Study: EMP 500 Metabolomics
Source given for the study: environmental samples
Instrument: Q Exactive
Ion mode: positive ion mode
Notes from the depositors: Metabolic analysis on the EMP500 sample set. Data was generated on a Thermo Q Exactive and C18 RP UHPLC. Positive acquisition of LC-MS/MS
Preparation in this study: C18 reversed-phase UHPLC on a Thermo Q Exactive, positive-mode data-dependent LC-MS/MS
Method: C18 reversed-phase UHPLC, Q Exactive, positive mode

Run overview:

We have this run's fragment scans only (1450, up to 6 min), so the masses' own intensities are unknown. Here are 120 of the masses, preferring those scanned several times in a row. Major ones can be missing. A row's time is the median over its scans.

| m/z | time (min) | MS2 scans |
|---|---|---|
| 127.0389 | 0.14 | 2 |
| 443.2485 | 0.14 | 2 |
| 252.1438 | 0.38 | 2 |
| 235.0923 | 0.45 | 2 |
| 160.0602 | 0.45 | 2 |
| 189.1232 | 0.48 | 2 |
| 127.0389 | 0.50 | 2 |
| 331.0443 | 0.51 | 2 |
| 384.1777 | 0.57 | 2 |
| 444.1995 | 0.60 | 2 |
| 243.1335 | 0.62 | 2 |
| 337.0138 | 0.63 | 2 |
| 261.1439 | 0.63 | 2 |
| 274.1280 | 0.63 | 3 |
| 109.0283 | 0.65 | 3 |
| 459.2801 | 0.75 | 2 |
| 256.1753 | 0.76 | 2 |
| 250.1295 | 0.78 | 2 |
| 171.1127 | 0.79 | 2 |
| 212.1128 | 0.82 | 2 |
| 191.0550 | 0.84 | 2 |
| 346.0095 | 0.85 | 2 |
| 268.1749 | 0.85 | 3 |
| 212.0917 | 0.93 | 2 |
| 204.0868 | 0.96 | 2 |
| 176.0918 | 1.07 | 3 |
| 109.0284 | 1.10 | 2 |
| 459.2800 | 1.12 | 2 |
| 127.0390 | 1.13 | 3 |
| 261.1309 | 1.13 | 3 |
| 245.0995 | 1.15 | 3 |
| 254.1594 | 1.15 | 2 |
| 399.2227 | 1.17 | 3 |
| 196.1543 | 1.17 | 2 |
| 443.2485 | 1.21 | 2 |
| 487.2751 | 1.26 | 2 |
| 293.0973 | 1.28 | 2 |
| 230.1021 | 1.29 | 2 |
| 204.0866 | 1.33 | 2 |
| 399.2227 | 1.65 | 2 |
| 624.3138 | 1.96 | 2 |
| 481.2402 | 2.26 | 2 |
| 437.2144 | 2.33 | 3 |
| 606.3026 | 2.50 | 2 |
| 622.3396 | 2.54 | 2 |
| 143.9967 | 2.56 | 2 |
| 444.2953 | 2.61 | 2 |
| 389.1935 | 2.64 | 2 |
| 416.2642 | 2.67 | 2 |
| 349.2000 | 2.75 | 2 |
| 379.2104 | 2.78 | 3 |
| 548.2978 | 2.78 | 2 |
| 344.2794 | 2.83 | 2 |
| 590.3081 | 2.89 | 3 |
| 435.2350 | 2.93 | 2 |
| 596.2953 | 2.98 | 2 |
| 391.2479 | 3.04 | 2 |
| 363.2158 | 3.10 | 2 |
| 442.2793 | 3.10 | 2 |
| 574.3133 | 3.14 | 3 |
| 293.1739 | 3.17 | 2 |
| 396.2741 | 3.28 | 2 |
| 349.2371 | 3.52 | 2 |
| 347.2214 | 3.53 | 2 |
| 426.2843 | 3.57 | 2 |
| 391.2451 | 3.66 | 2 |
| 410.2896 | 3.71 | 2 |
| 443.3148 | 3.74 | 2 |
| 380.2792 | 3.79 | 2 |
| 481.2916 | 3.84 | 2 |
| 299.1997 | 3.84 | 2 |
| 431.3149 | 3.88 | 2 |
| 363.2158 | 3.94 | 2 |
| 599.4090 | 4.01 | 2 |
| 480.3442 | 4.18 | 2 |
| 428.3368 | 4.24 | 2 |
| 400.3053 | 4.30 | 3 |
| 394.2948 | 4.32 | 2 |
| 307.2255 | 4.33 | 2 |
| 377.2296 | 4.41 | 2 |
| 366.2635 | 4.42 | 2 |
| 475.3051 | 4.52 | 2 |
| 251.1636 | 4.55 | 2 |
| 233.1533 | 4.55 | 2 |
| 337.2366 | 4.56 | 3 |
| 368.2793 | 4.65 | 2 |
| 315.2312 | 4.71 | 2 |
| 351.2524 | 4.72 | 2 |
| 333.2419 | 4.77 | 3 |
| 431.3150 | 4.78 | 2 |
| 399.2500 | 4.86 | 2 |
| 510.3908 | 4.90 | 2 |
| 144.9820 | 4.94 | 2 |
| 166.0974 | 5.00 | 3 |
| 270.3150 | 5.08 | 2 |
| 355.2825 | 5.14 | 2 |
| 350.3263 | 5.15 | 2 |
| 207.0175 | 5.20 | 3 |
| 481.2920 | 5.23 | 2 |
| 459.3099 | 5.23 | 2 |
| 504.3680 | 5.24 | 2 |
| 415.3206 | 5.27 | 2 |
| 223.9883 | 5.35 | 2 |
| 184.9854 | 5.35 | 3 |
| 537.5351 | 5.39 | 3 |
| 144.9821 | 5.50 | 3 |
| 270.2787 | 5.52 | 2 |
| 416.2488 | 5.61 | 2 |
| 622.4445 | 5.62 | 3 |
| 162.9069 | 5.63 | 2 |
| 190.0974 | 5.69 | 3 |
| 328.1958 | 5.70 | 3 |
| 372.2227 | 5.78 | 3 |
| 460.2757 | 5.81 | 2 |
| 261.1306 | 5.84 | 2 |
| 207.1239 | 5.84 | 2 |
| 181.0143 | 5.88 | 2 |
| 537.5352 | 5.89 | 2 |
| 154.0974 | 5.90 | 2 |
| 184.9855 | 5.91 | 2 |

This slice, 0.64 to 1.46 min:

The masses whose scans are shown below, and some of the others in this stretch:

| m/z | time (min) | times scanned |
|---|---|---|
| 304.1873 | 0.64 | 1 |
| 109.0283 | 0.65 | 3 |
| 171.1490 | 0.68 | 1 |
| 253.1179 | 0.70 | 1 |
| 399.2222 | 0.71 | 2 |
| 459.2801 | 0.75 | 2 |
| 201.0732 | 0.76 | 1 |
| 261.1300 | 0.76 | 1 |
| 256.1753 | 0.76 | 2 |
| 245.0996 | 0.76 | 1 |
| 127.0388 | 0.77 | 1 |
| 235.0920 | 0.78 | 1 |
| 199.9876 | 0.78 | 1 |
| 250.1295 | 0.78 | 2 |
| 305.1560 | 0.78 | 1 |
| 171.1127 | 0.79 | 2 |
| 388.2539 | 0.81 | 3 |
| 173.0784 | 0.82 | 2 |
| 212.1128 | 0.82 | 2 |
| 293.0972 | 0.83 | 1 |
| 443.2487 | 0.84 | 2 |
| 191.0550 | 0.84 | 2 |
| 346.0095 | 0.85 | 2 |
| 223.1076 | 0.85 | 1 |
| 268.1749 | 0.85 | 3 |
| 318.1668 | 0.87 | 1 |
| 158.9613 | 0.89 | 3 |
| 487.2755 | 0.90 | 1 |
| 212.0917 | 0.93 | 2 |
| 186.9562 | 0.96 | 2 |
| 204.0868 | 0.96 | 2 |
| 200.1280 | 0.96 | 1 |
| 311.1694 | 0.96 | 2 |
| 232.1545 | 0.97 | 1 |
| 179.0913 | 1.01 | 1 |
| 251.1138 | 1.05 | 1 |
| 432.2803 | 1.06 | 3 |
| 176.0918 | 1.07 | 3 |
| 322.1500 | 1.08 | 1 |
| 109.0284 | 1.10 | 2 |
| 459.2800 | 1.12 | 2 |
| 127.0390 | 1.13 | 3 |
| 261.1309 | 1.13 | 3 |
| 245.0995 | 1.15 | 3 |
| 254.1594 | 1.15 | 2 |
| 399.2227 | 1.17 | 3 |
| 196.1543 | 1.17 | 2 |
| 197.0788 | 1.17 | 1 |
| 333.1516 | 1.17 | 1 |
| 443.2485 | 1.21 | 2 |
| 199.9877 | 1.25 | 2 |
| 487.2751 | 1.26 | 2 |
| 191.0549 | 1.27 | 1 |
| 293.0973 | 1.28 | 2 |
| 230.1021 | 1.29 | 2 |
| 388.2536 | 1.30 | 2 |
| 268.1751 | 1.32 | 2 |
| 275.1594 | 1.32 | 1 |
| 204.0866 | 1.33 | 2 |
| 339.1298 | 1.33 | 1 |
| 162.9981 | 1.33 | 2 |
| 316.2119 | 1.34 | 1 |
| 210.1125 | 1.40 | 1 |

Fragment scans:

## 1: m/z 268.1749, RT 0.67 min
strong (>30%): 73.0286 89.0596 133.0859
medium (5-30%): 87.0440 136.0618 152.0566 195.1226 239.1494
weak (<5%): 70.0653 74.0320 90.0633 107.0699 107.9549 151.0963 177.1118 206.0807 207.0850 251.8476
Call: Likely formula C11H22O6 ([M+NH4]+, ion C11H26NO6+). (p = 0.96).
Fragment ions:
73.0286 C3H5O2+
87.0440 C4H7O2+
89.0596 C4H9O2+
133.0859 C6H13O3+
195.1226 C8H19O5+ (C3H7NO lost)
239.1494 C10H23O6+ (CH3N lost)
Candidates for C11H22O6 [M+NH4]+, with the chance of each:
CCOCCOCCOCCOCCOC=O (in silico) (10%)
3-[2-[2-[2-(2-hydroxyethoxy)ethoxy]ethoxy]ethoxy]propanal, O=CCCOCCOCCOCCOCCO (9%)
2-[2-[2-[2-(oxiran-2-ylmethoxy)ethoxy]ethoxy]ethoxy]ethanol, OCCOCCOCCOCCOCC1CO1 (4%)
other (77%)

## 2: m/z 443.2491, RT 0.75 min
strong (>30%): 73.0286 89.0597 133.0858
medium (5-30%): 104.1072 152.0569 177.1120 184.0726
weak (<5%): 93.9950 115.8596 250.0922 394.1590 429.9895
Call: Likely formula C19H38O11 ([M+H]+, ion C19H39O11+). (p = 0.75).
Fragment ions:
73.0286 C3H5O2+
89.0597 C4H9O2+
133.0858 C6H13O3+
177.1120 C8H17O4+
Candidates for C19H38O11 [M+H]+, with the chance of each:
O=COCCOCCOCCOCCOCCOCCOCCOCCOCCO (in silico) (17%)
O=C(O)CCOCCOCCOCCOCCOCCOCCOCCOCCO (5%)
other (78%)

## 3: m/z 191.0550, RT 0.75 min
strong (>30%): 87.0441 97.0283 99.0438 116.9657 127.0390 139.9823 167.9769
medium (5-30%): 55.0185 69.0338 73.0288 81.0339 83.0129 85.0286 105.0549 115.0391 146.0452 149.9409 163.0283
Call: Ion formula C7H11O6+; adduct and structure open. (p = 0.99).
Fragment ions:
55.0185 C3H3O+
69.0338 C4H5O+
73.0288 C3H5O2+
81.0339 C5H5O+
83.0129 C4H3O2+
85.0286 C4H5O2+
87.0441 C4H7O2+
97.0283 C5H5O2+ (C2H6O4 lost)
99.0438 C5H7O2+ (C2H4O4 lost)
105.0549 C4H9O3+ (C3H2O3 lost)
115.0391 C5H7O3+ (C2H4O3 lost)
127.0390 C6H7O3+ (CH2O2 + H2O lost)

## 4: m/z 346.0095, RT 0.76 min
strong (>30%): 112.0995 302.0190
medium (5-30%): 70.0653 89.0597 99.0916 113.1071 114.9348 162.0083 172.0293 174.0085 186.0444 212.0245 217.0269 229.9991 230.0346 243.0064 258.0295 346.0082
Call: Neutral losses: CO2 to 302.0190. Small ions: 113.1071 C6H13N2+, 99.0916 C5H11N2+, 89.0597 C4H9O2+, 70.0653 C4H8N+. Commonly read as 70.0653 (proline immonium), though other structures fit. No formula scored well. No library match.

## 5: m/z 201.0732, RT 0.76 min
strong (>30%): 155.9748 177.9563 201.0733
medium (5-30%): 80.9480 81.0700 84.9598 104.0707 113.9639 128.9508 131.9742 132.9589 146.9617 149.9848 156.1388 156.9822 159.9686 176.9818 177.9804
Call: Likely inorganic or metal-containing ion. (p = 0.80)

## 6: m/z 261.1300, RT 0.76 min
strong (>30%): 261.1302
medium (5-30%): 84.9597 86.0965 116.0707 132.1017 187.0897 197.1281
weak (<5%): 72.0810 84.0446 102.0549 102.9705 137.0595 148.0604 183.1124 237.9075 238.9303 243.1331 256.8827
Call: Small ions: 132.1017 C6H14NO2+. No formula scored well. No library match.

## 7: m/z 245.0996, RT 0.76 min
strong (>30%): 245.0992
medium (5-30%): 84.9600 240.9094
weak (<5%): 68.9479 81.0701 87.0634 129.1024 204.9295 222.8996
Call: Small ions: 129.1024 C6H13N2O+, 81.0701 C6H9+. No formula scored well. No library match.

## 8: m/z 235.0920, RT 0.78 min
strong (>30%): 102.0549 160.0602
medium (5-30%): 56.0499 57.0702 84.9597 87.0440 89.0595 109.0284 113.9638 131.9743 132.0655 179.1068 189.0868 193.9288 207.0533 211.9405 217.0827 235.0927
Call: Tentatively Ethylenediaminetriacetic acid, O=C(O)CNCCN(CC(=O)O)CC(=O)O (C8H14N2O6, [M+H]+). (p = 0.69). Likely class: Carboxylic acids and derivatives.
Fragment ions:
56.0499 C3H6N+
57.0702 C4H9+
87.0440 C4H7O2+
89.0595 C4H9O2+
102.0549 C4H8NO2+
109.0284 C6H5O2+
132.0655 C5H10NO3+
160.0602 C6H10NO4+ (C2H5NO2 lost)
189.0868 C7H13N2O4+ (CH2O2 lost)
217.0827 C8H13N2O5+ (H2O lost)
235.0927 precursor
Candidates for C8H14N2O6 [M+H]+, with the chance of each:
Ethylenediaminetriacetic acid, O=C(O)CNCCN(CC(=O)O)CC(=O)O (69%)
other (31%)

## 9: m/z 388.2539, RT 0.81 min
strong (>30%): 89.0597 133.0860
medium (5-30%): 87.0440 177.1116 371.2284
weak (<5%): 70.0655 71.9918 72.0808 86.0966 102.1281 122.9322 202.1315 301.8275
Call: Likely Octaethylene glycol, OCCOCCOCCOCCOCCOCCOCCOCCO (C16H34O9, [M+NH4]+). (p = 0.90).
Fragment ions:
87.0440 C4H7O2+
89.0597 C4H9O2+
133.0860 C6H13O3+
177.1116 C8H17O4+
371.2284 C16H35O9+ (NH3 lost)
Candidates for C16H34O9 [M+NH4]+, with the chance of each:
Octaethylene glycol, OCCOCCOCCOCCOCCOCCOCCOCCO (90%)
other (10%)

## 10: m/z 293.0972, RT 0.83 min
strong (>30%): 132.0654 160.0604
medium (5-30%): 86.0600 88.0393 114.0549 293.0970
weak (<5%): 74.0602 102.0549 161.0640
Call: Putatively EDTA (C10H16N2O8, [M+H]+): O=C(O)CN(CCN(CC(=O)O)CC(=O)O)CC(=O)O.
Fragment ions:
74.0602 C3H8NO+
86.0600 C4H8NO+
88.0393 C3H6NO2+
102.0549 C4H8NO2+
114.0549 C5H8NO2+
132.0654 C5H10NO3+
160.0604 C6H10NO4+
293.0970 precursor

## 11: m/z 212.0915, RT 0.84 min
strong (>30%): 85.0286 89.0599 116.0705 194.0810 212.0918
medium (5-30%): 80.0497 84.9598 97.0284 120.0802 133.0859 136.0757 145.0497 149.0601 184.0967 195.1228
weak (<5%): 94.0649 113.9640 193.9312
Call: Ion formula C10H14NO4+; adduct and structure open. (p = 0.99).
Fragment ions:
80.0497 C5H6N+
85.0286 C4H5O2+
89.0599 C4H9O2+
94.0649 C6H8N+
97.0284 C5H5O2+
116.0705 C5H10NO2+ (C5H4O2 lost)
120.0802 C8H10N+ (C2H4O4 lost)
136.0757 C8H10NO+ (C2H4O3 lost)
145.0497 C6H9O4+ (C4H5N lost)
149.0601 C9H9O2+ (CH5NO2 lost)
184.0967 C9H14NO3+ (CO lost)
194.0810 C10H12NO3+ (H2O lost)
212.0918 precursor

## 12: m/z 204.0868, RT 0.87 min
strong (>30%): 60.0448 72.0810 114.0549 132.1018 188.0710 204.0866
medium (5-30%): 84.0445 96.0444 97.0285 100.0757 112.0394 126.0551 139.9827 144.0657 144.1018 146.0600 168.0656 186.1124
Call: Ion formula C8H14NO5+; adduct and structure open. (p = 0.98).
Fragment ions:
60.0448 C2H6NO+
72.0810 C4H10N+
84.0445 C4H6NO+
96.0444 C5H6NO+
97.0285 C5H5O2+
100.0757 C5H10NO+
112.0394 C5H6NO2+ (C3H8O3 lost)
114.0549 C5H8NO2+ (C3H6O3 lost)
126.0551 C6H8NO2+ (C2H6O3 lost)
132.1018 C6H14NO2+ (C2O3 lost)
144.0657 C6H10NO3+ (C2H4O2 lost)
168.0656 C8H10NO3+ (2 H2O lost)
204.0866 precursor

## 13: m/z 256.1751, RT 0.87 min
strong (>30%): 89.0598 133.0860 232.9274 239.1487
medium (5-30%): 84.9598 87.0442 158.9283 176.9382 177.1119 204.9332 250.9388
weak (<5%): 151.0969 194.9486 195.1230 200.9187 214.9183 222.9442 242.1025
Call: Tentatively pentaethylene glycol, OCCOCCOCCOCCOCCO (C10H22O6, [M+NH4]+). (p = 0.66).
Fragment ions:
87.0442 C4H7O2+
89.0598 C4H9O2+
133.0860 C6H13O3+
177.1119 C8H17O4+
239.1487 C10H23O6+ (NH3 lost)
Candidates for C10H22O6 [M+NH4]+, with the chance of each:
pentaethylene glycol, OCCOCCOCCOCCOCCO (66%)
other (34%)

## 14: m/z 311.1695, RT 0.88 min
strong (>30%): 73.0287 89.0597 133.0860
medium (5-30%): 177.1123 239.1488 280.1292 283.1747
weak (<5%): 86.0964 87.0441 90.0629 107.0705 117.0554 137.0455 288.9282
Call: Likely O=COCCOCCOCCOCCOCCOCCO (C13H26O8, [M+H]+). (p = 0.71).
Fragment ions:
73.0287 C3H5O2+
89.0597 C4H9O2+
133.0860 C6H13O3+
177.1123 C8H17O4+
239.1488 C10H23O6+ (C3H4O2 lost)
283.1747 C12H27O7+ (CO lost)
Candidates for C13H26O8 [M+H]+, with the chance of each:
O=COCCOCCOCCOCCOCCOCCO (71%)
O=C(O)CCOCCOCCOCCOCCOCCO (3%)
other (26%)

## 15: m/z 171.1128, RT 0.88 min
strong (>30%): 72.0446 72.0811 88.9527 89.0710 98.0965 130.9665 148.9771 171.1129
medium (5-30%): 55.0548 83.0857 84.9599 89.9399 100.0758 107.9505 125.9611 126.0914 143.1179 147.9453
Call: Likely formula C8H14N2O2 ([M+H]+, ion C8H15N2O2+). (p = 0.73).
Fragment ions:
55.0548 C4H7+
72.0446 C3H6NO+ (C5H9NO lost)
72.0811 C4H10N+ (C4H5NO2 lost)
83.0857 C6H11+ (C2H4N2O2 lost)
89.0710 C3H9N2O+ (C5H6O lost)
98.0965 C6H12N+ (C2H3NO2 lost)
100.0758 C5H10NO+ (C3H5NO lost)
126.0914 C7H12NO+ (CH3NO lost)
143.1179 C7H15N2O+ (CO lost)
171.1129 precursor
Candidates for C8H14N2O2 [M+H]+, with the chance of each:
2-methyl-5-propan-2-yl-2,5-dihydropyrazine-3,6-diol, CC1N=C(O)C(C(C)C)N=C1O (48%)
other (52%)

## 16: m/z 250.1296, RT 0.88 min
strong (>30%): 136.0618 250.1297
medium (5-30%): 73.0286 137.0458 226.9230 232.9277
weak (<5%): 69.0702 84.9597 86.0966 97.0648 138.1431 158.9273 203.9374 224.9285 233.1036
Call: Likely formula C11H15N5O2 ([M+H]+, ion C11H16N5O2+). (p = 0.71).
Fragment ions:
73.0286 C3H5O2+
97.0648 C6H9O+
136.0618 C5H6N5+
137.0458 C5H5N4O+
250.1297 precursor

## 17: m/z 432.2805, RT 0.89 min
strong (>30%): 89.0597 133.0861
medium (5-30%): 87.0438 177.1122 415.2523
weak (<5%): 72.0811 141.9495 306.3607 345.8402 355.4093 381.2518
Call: Likely Nonaethylene glycol, OCCOCCOCCOCCOCCOCCOCCOCCOCCO (C18H38O10, [M+NH4]+). (p = 0.87).
Fragment ions:
87.0438 C4H7O2+
89.0597 C4H9O2+
133.0861 C6H13O3+
177.1122 C8H17O4+
415.2523 C18H39O10+ (NH3 lost)
Candidates for C18H38O10 [M+NH4]+, with the chance of each:
Nonaethylene glycol, OCCOCCOCCOCCOCCOCCOCCOCCOCCO (87%)
other (13%)

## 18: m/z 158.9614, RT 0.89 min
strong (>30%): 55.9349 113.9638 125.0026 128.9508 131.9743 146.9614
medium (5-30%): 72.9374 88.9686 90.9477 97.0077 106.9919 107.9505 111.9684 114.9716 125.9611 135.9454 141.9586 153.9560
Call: Likely salt cluster ion. (p = 0.80)

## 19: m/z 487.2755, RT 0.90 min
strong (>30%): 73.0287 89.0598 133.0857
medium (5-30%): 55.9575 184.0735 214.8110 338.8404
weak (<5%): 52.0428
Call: Best ion formula, uncertain: C21H43O12+. (p = 0.54).
Fragment ions:
73.0287 C3H5O2+
89.0598 C4H9O2+
133.0857 C6H13O3+
Candidates for C21H42O12 [M+H]+, with the chance of each:
O=COCCOCCOCCOCCOCCOCCOCCOCCOCCOCCO (in silico) (14%)
other (86%)

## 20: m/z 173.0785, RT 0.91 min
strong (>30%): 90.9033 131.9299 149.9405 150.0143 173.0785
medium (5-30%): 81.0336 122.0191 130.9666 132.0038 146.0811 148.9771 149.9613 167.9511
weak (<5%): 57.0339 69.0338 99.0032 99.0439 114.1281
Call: Best ion formula, uncertain: C6H14NaO4+. Some main peaks are unassigned, so the spectrum may be mixed.

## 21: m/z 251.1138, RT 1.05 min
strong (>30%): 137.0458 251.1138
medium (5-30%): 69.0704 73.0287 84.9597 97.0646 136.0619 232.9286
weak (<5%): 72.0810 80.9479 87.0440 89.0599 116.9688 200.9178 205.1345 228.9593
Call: Likely formula C11H14N4O3 ([M+H]+, ion C11H15N4O3+). (p = 0.94).
Fragment ions:
69.0704 C5H9+
73.0287 C3H5O2+
97.0646 C6H9O+
137.0458 C5H5N4O+
251.1138 precursor

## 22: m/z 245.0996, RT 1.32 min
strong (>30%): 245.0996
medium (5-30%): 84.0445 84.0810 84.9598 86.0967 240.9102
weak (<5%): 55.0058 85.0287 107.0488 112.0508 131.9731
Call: Small ions: 86.0967 C5H12N+, 84.0810 C5H10N+, 84.0445 C4H6NO+. Commonly read as 86.0967 (leucine or isoleucine immonium), 84.0810 (lysine or pipecolate immonium), 84.0445 (glutamate or glutamine fragment), though other structures fit. No formula scored well. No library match.

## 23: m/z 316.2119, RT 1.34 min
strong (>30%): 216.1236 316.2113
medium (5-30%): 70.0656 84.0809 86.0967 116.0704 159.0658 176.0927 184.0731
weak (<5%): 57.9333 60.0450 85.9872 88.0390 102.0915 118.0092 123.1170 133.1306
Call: Tentatively COC(=O)CCC(=O)OCCN1C(C)(C)CC(O)CC1(C)C (C16H29NO5, [M+H]+). (p = 0.62).
Fragment ions:
60.0450 C2H6NO+
70.0656 C4H8N+
84.0809 C5H10N+
85.9872 C2NO3+
86.0967 C5H12N+
88.0390 C3H6NO2+
102.0915 C5H12NO+
116.0704 C5H10NO2+
123.1170 C9H15+
159.0658 C7H11O4+
176.0927 C7H14NO4+
216.1236 C10H18NO4+
316.2113 precursor
Candidates for C16H29NO5 [M+H]+, with the chance of each:
COC(=O)CCC(=O)OCCN1C(C)(C)CC(O)CC1(C)C (62%)
C=C(CC(=O)OC)OOCCN1C(C)(C)CC(O)CC1(C)C (6%)
COC(=O)CCC(=O)OCCN1C(C)(C)CCC(O)C1(C)C (3%)
other (29%)

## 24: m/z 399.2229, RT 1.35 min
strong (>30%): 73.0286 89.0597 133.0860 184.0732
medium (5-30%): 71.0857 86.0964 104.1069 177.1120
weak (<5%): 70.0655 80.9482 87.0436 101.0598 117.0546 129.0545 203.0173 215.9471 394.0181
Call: Small ions: 133.0860 C6H13O3+, 104.1069 C5H14NO+, 89.0597 C4H9O2+, 86.0964 C5H12N+, 73.0286 C3H5O2+, 71.0857 C5H11+. Commonly read as 133.0860 (polyethylene glycol unit), 89.0597 (polyethylene glycol unit), though other structures fit. Tentative formulas, best first: C18H31N4O6+, score 0.21. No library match.

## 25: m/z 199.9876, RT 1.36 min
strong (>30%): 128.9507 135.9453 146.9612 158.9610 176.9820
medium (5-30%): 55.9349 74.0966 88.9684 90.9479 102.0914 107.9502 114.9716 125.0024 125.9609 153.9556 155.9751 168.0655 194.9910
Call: Likely inorganic or metal-containing ion. (p = 0.80)

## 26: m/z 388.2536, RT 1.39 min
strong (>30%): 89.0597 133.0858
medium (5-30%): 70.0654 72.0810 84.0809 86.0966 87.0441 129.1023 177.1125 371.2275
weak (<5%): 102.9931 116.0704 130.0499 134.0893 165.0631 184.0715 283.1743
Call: Likely Octaethylene glycol, OCCOCCOCCOCCOCCOCCOCCOCCO (C16H34O9, [M+NH4]+). (p = 0.90).
Fragment ions:
87.0441 C4H7O2+
89.0597 C4H9O2+
133.0858 C6H13O3+
177.1125 C8H17O4+
371.2275 C16H35O9+ (NH3 lost)
Candidates for C16H34O9 [M+NH4]+, with the chance of each:
Octaethylene glycol, OCCOCCOCCOCCOCCOCCOCCOCCO (90%)
other (10%)

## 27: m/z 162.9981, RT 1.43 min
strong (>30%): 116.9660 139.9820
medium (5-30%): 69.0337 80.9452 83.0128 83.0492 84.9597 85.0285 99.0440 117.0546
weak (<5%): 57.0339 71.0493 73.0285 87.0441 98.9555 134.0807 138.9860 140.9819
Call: Likely inorganic or metal-containing ion. A better scan would help confirm this. (p = 0.78)

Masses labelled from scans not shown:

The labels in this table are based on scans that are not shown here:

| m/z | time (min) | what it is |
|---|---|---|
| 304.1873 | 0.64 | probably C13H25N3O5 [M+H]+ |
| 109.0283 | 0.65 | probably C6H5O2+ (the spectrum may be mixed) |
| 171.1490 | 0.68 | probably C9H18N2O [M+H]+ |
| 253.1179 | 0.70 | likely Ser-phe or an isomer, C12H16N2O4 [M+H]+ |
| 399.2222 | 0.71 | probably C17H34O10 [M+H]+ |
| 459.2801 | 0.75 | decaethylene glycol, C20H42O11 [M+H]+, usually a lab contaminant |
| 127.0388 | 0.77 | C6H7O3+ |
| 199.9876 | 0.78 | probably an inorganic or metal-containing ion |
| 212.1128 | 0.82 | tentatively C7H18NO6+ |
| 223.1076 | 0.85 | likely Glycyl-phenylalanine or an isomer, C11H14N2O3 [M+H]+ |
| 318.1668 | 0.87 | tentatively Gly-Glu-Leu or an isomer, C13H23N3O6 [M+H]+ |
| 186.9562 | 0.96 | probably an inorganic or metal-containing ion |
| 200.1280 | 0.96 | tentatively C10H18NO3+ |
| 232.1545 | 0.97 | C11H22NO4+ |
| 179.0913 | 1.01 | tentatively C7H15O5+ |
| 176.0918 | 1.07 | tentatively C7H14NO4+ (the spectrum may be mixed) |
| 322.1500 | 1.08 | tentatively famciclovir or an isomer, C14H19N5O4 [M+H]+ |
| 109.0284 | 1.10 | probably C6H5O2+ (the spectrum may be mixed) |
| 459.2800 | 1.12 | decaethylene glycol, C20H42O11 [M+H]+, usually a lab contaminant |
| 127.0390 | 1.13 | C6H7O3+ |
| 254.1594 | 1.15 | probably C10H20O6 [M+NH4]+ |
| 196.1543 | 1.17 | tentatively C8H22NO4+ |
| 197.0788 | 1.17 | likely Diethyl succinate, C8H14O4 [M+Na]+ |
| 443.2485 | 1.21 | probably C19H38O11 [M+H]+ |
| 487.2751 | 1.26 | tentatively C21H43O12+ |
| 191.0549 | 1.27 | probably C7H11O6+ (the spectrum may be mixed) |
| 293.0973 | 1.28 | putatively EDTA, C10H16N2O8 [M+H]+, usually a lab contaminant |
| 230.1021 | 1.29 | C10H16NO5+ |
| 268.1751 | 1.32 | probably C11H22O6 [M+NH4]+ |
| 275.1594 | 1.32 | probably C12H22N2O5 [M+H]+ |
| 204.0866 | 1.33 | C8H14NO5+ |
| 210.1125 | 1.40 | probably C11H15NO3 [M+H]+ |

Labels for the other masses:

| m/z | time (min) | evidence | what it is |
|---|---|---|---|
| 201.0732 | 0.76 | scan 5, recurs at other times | probably an inorganic or metal-containing ion (perhaps background, or a peak's tail) |
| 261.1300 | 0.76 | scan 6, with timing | probably [M+Na]+ of the molecule that gives 256.1753 (tentatively pentaethylene glycol), usually a lab contaminant |
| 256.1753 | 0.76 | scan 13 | tentatively pentaethylene glycol, C10H22O6 [M+NH4]+, usually a lab contaminant |
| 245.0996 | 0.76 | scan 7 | unassigned |
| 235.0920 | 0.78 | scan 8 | tentatively Ethylenediaminetriacetic acid, C8H14N2O6 [M+H]+ |
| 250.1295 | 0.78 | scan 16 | probably C11H15N5O2 [M+H]+ |
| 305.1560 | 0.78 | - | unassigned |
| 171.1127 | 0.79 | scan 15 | probably C8H14N2O2 [M+H]+ |
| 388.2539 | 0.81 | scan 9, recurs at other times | likely Octaethylene glycol, C16H34O9 [M+NH4]+, usually a lab contaminant (perhaps background, or a peak's tail) |
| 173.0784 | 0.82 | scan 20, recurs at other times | tentatively C6H14NaO4+ (the spectrum may be mixed) (perhaps background, or a peak's tail) |
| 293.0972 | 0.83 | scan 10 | putatively EDTA, C10H16N2O8 [M+H]+, usually a lab contaminant |
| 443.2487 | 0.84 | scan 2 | probably C19H38O11 [M+H]+ |
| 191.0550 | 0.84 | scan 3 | C7H11O6+ |
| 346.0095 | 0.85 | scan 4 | unassigned |
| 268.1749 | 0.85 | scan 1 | probably C11H22O6 [M+NH4]+ |
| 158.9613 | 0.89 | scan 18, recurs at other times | probably a salt cluster ion (perhaps background, or a peak's tail) |
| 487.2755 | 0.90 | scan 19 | tentatively C21H43O12+ |
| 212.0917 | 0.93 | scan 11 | C10H14NO4+ |
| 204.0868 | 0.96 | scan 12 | C8H14NO5+ |
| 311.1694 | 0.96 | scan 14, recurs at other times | likely O=COCCOCCOCCOCCOCCOCCO, C13H26O8 [M+H]+, usually a lab contaminant (perhaps background, or a peak's tail) |
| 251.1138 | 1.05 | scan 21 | probably C11H14N4O3 [M+H]+ |
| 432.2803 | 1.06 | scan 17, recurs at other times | likely Nonaethylene glycol, C18H38O10 [M+NH4]+, usually a lab contaminant (perhaps background, or a peak's tail) |
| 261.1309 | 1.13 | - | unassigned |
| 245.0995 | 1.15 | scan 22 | unassigned |
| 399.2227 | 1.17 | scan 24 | unassigned |
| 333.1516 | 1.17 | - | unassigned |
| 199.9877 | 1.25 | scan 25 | probably an inorganic or metal-containing ion |
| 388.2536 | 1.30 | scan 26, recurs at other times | likely Octaethylene glycol, C16H34O9 [M+NH4]+, usually a lab contaminant (perhaps background, or a peak's tail) |
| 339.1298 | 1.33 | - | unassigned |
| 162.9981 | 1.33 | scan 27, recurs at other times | probably an inorganic or metal-containing ion (perhaps background, or a peak's tail) |
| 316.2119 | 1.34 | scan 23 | tentatively COC(=O)CCC(=O)OCCN1C(C)(C)CC(O)CC1(C)C, C16H29NO5 [M+H]+, usually a lab contaminant |

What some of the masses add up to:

- At 0.76 min, 2 masses probably come from one molecule, tentatively pentaethylene glycol (C10H22O6), usually a lab contaminant: 256.1753 [M+NH4]+ and 261.1300 [M+Na]+.